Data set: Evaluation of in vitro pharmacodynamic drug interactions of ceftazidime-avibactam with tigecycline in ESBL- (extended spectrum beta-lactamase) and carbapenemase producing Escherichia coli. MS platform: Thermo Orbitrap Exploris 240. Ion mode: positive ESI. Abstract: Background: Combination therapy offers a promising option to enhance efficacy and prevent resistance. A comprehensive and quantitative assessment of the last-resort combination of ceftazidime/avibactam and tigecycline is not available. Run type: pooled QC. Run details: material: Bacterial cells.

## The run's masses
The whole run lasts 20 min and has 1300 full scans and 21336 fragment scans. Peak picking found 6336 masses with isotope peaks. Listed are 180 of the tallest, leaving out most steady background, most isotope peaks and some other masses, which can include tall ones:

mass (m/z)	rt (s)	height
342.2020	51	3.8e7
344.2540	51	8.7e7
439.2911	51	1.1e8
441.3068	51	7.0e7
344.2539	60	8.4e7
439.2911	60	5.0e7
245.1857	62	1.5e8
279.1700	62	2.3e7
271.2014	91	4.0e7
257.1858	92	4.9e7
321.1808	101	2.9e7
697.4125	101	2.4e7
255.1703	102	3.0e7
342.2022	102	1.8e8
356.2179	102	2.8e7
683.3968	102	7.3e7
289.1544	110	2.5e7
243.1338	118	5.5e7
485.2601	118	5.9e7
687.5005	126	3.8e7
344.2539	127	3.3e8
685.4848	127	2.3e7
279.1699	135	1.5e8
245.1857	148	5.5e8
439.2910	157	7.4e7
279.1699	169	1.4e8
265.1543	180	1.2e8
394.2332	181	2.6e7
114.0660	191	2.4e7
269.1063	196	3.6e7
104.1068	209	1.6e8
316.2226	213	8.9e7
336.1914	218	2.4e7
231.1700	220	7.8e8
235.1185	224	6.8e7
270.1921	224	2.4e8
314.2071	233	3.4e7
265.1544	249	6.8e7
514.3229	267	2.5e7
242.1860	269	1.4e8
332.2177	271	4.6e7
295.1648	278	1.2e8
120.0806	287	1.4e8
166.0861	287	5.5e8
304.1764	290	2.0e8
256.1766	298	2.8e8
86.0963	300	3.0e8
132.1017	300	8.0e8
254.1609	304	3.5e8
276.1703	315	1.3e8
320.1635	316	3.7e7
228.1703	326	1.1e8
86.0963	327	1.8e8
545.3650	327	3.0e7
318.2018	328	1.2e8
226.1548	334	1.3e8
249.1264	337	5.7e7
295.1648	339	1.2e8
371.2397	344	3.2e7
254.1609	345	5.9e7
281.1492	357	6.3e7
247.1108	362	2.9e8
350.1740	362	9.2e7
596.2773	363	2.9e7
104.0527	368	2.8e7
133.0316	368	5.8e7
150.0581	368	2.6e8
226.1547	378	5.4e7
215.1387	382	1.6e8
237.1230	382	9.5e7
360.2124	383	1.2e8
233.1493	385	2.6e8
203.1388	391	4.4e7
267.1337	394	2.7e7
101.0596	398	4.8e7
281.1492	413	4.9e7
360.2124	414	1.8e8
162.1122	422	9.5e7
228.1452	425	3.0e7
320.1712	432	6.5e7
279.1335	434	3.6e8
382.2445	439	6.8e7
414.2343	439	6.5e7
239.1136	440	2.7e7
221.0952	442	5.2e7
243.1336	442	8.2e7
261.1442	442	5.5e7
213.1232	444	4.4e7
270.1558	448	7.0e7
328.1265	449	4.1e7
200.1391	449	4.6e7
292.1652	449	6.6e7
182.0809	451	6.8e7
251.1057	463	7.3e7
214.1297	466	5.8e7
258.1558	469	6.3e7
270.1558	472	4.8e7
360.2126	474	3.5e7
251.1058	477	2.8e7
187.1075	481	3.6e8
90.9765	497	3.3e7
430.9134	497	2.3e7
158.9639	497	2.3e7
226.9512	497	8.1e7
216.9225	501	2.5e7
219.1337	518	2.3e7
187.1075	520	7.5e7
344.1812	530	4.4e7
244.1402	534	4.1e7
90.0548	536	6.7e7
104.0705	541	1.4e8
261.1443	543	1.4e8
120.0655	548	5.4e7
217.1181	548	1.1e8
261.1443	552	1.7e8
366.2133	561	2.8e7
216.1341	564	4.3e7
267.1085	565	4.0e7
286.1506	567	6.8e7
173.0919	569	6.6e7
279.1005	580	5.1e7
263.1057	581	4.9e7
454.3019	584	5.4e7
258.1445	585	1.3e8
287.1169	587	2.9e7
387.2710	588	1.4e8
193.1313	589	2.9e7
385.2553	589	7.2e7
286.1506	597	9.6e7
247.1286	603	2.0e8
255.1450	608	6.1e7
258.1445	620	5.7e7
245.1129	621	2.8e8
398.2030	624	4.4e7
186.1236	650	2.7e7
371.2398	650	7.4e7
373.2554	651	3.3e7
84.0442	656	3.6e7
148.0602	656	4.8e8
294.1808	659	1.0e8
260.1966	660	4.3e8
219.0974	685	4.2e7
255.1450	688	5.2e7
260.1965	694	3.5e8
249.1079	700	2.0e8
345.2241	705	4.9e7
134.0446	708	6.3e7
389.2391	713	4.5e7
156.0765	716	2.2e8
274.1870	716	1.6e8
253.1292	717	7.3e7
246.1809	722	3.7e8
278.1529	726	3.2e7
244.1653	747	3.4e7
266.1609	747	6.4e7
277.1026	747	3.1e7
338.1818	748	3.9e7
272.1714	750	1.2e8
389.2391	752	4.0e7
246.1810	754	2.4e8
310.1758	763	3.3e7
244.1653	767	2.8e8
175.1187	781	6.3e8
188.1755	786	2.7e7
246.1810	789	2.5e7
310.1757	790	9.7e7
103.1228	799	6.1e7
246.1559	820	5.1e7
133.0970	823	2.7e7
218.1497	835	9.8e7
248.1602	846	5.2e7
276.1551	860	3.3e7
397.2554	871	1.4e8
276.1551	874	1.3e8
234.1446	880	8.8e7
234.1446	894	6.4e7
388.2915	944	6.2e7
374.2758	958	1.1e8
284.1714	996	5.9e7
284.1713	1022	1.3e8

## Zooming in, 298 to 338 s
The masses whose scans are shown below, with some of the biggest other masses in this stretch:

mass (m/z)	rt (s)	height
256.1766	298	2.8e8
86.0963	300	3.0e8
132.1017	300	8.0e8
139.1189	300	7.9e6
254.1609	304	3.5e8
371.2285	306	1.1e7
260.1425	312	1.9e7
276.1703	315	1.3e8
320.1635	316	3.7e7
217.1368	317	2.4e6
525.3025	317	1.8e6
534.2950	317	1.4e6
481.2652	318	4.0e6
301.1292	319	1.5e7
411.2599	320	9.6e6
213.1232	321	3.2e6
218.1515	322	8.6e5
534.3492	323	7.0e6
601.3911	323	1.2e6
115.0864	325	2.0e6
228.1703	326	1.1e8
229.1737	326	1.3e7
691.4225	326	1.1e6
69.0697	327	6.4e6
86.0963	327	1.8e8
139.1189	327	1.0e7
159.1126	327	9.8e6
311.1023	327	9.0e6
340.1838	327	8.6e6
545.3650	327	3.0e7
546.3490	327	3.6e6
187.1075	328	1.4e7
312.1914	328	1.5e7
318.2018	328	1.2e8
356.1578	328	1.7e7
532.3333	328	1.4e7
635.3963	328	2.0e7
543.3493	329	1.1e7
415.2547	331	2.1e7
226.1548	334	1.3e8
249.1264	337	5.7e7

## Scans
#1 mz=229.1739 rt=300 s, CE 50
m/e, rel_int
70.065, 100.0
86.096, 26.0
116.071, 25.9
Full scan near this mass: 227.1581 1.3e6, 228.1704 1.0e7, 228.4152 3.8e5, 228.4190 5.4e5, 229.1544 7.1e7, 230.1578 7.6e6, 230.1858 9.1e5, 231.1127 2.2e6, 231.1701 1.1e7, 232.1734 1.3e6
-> Ion formula C11H22N3O2+; adduct and structure open. What was isolated is the M+1 isotope of that ion. Estimated probability 0.94. The spectrum may be mixed.

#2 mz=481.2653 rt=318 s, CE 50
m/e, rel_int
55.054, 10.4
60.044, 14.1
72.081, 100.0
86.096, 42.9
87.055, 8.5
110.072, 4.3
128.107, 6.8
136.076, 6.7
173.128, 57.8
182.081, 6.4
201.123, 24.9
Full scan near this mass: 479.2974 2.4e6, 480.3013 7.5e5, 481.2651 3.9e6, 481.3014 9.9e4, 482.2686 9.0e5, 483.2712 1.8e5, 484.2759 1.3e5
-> Ion formula C23H37N4O7+; adduct and structure open. Estimated probability 1.00. Class: Polypeptides.
Peak assignments:
55.054 C4H7+
60.044 C2H6NO+
72.081 C4H10N+
86.096 C5H12N+
87.055 C3H7N2O+
110.072 C5H8N3+
128.107 C7H14NO+
136.076 C8H10NO+
173.128 C8H17N2O2+
182.081 C9H12NO3+
201.123 C9H17N2O3+

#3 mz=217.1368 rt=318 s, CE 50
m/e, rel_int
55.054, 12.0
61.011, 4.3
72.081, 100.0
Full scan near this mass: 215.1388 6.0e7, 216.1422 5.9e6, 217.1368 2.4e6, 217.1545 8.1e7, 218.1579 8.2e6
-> Tentative composition C10H21N2OS+. Possibly formed in the source. Estimated probability 0.81. The spectrum may be mixed.
Peak assignments:
55.054 C4H7+
61.011 C2H5S+
72.081 C4H10N+

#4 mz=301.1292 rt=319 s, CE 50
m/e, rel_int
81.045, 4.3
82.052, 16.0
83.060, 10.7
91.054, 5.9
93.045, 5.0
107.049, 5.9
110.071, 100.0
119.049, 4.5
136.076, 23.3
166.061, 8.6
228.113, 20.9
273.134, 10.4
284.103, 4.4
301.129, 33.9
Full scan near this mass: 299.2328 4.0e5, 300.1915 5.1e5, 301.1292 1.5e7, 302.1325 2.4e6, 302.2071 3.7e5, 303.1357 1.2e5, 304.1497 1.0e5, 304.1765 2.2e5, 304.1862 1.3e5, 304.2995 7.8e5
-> C15H17N4O3+; most likely C15H16N4O3 as [M+H]+. No structure assigned. Estimated probability 0.93. Class: Carboxylic acids and derivatives.
Ranked candidates:
O=C1NC(Cc2cnc[nH]2)C(=O)NC1Cc1ccc(O)cc1 as [M+H]+ (in silico): 0.19
YH dipeptide, NC(Cc1ccc(O)cc1)C(=O)NC(Cc1cnc[nH]1)C(=O)O as [M+H-H2O]+: 0.05
none of these: 0.76
Peak assignments:
81.045 C4H5N2+
83.060 C4H7N2+
91.054 C7H7+
93.045 C5H5N2+
107.049 C7H7O+
110.071 C5H8N3+
119.049 C8H7O+
136.076 C8H10NO+
166.061 C7H8N3O2+
228.113 C13H14N3O+
273.134 C14H17N4O2+
284.103 C15H14N3O3+
301.129 C15H17N4O3+ precursor

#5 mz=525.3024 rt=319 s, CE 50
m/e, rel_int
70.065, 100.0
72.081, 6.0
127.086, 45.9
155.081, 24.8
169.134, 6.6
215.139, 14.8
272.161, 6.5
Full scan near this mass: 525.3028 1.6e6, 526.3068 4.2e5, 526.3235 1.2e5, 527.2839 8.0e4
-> Ion formula C24H41N6O7+; adduct and structure open. Estimated probability 0.99. Class: Polypeptides.
Peak assignments:
70.065 C4H8N+
72.081 C4H10N+
127.086 C6H11N2O+
155.081 C7H11N2O2+
169.134 C9H17N2O+
215.139 C10H19N2O3+
272.161 C12H22N3O4+

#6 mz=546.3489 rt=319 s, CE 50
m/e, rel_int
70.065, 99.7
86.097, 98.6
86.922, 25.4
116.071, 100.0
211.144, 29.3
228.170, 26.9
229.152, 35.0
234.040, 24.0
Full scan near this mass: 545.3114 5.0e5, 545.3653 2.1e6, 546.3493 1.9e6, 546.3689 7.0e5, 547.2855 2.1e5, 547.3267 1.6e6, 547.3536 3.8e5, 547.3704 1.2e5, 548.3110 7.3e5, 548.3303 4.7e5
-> By mass alone: 116.071 C5H10NO2+, 86.097 C5H12N+, 70.065 C4H8N+. Commonly read as 86.097 (leucine or isoleucine immonium), 70.065 (proline immonium), though other structures fit. No formula scored well. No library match.

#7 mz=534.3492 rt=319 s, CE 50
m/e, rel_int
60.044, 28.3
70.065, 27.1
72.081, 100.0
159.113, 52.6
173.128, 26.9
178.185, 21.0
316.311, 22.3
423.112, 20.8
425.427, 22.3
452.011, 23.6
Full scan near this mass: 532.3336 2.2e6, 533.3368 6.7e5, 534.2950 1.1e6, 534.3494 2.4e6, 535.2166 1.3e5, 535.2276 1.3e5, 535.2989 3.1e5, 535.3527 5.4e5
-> By mass alone: 173.128 C8H17N2O2+, 159.113 C7H15N2O2+, 72.081 C4H10N+, 70.065 C4H8N+, 60.044 C2H6NO+. Commonly read as 70.065 (proline immonium), though other structures fit. Candidate ion formulas, none certain: C24H48N5O8+, score 0.09. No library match.

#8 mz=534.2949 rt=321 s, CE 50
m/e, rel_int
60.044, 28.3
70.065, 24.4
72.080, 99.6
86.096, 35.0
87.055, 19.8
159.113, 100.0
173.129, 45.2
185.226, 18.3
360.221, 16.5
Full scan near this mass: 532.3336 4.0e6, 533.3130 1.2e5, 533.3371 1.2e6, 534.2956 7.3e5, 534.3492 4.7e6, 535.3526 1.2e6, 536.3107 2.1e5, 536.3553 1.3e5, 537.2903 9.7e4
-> By mass alone: 173.129 C8H17N2O2+, 159.113 C7H15N2O2+, 87.055 C3H7N2O+, 86.096 C5H12N+, 72.080 C4H10N+, 70.065 C4H8N+, 60.044 C2H6NO+. Commonly read as 86.096 (leucine or isoleucine immonium), 70.065 (proline immonium), though other structures fit. Candidate ion formulas, none certain: C23H44N5O7S+, score 0.33. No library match. The spectrum may be mixed.

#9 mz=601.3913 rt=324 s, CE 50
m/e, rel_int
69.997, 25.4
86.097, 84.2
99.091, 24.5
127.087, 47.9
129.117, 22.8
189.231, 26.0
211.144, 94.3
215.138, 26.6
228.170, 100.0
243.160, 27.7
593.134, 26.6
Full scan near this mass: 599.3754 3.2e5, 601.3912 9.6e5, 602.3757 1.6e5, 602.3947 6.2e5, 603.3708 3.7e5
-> By mass alone: 99.091 C5H11N2+, 86.097 C5H12N+. Commonly read as 86.097 (leucine or isoleucine immonium), though other structures fit. Candidate ion formulas, none certain: C28H53N6O8+, score 0.33. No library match.

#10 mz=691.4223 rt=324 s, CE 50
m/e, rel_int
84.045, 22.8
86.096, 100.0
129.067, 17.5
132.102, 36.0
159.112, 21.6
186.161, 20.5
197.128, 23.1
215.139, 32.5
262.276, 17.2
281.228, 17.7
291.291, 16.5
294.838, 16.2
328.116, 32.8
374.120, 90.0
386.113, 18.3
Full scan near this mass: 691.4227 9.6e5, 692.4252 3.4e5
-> By mass alone: 132.102 C6H14NO2+, 86.096 C5H12N+, 84.045 C4H6NO+. Commonly read as 86.096 (leucine or isoleucine immonium), 84.045 (glutamate or glutamine fragment), though other structures fit. No formula scored well. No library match.

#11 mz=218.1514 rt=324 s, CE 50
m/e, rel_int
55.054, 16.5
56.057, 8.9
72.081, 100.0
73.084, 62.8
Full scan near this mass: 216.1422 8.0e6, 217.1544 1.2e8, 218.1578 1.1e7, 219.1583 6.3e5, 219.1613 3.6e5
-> By mass alone: 72.081 C4H10N+, 55.054 C4H7+. No formula scored well. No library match. The spectrum may be mixed.

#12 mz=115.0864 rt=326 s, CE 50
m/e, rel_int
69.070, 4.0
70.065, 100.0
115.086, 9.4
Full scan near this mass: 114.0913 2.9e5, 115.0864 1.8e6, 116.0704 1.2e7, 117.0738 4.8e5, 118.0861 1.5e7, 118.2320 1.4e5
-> Ion formula C5H11N2O+; adduct and structure open. Estimated probability 1.00. Class: Carboxylic acids and derivatives. Possibly formed in the source.
Peak assignments:
70.065 C4H8N+
115.086 C5H11N2O+ precursor

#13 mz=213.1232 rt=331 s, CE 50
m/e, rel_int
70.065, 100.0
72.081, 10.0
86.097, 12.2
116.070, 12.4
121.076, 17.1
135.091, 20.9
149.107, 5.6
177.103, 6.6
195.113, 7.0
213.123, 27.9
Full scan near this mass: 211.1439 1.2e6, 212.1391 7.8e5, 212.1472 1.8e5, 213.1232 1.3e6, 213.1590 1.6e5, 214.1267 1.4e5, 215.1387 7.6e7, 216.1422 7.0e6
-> Ion formula C10H17N2O3+; adduct and structure open. Estimated probability 1.00. Class: Carboxylic acids and derivatives. Possibly formed in the source.
Peak assignments:
70.065 C4H8N+
72.081 C4H10N+
86.097 C5H12N+
116.070 C5H10NO2+
121.076 C7H9N2+
135.091 C8H11N2+
149.107 C9H13N2+
177.103 C10H13N2O+
195.113 C10H15N2O2+
213.123 C10H17N2O3+ precursor

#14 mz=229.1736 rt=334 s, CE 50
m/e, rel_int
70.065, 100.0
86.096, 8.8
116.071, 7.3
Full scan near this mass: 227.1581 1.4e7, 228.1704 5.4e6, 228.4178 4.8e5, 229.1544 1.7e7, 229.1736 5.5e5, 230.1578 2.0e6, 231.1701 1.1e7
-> Tentative composition C11H22N3O2+. What was isolated is the M+1 isotope of that ion. Estimated probability 0.55. The spectrum may be mixed.

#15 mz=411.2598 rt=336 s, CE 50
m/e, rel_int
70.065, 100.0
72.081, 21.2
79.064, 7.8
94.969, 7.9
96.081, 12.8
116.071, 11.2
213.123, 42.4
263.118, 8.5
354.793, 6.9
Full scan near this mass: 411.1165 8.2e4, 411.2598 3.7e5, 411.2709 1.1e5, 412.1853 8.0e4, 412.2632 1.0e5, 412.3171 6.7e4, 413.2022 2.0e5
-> Tentatively CC(C)C(N)C(=O)NC(C(=O)N1CCCC1C(=O)N1CCCC1C(=O)O)C(C)C or a related isomer (C20H34N4O5, [M+H]+). Estimated probability 0.53. Class: Polypeptides.
Ranked candidates for C20H34N4O5 [M+H]+:
CC(C)C(N)C(=O)NC(C(=O)N1CCCC1C(=O)N1CCCC1C(=O)O)C(C)C: 0.48
none of these: 0.52
Peak assignments:
70.065 C4H8N+
72.081 C4H10N+
96.081 C6H10N+
116.071 C5H10NO2+
213.123 C10H17N2O3+

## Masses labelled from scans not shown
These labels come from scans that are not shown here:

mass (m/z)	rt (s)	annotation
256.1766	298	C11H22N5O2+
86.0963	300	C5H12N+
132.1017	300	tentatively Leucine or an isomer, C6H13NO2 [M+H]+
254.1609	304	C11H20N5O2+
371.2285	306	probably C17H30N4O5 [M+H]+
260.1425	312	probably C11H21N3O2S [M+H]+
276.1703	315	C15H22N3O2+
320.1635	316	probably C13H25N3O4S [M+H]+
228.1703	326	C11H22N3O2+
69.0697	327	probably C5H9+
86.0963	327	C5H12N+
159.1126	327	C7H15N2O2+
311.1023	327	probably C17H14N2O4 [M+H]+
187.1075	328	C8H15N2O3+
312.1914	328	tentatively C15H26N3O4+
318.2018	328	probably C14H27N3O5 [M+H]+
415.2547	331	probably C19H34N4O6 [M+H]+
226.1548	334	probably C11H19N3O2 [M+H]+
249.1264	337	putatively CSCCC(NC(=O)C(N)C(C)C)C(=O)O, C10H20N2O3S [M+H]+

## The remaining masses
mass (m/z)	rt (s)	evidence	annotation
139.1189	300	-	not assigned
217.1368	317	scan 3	tentatively C10H21N2OS+ (the spectrum may be mixed)
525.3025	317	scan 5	C24H41N6O7+
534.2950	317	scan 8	not assigned
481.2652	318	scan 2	C23H37N4O7+
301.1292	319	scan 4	probably C15H16N4O3 [M+H]+
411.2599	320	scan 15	tentatively CC(C)C(N)C(=O)NC(C(=O)N1CCCC1C(=O)N1CCCC1C(=O)O)C(C)C or an isomer, C20H34N4O5 [M+H]+
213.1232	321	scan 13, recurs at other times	C10H17N2O3+ (perhaps background, or a peak's tail)
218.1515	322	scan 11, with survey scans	probably an isotope peak of 217.1544
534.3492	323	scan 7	not assigned
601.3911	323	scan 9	not assigned
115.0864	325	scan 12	C5H11N2O+
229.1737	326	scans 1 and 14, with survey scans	probably an isotope peak of 228.1703
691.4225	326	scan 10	not assigned
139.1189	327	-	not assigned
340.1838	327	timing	probably [M+Na]+ of the molecule that gives 318.2018 (C14H27N3O5)
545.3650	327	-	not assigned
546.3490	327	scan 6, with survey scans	probably an isotope peak of 543.3493
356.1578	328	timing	probably [M+K]+ of the molecule that gives 318.2018 (C14H27N3O5)
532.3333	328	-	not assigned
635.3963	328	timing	probably [2M+H]+ of the molecule that gives 318.2018 (C14H27N3O5)
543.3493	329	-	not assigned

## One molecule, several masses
- At 328 s, 4 masses probably come from one molecule, C14H27N3O5: 318.2018 [M+H]+, 340.1838 [M+Na]+, 356.1578 [M+K]+ and 635.3963 [2M+H]+.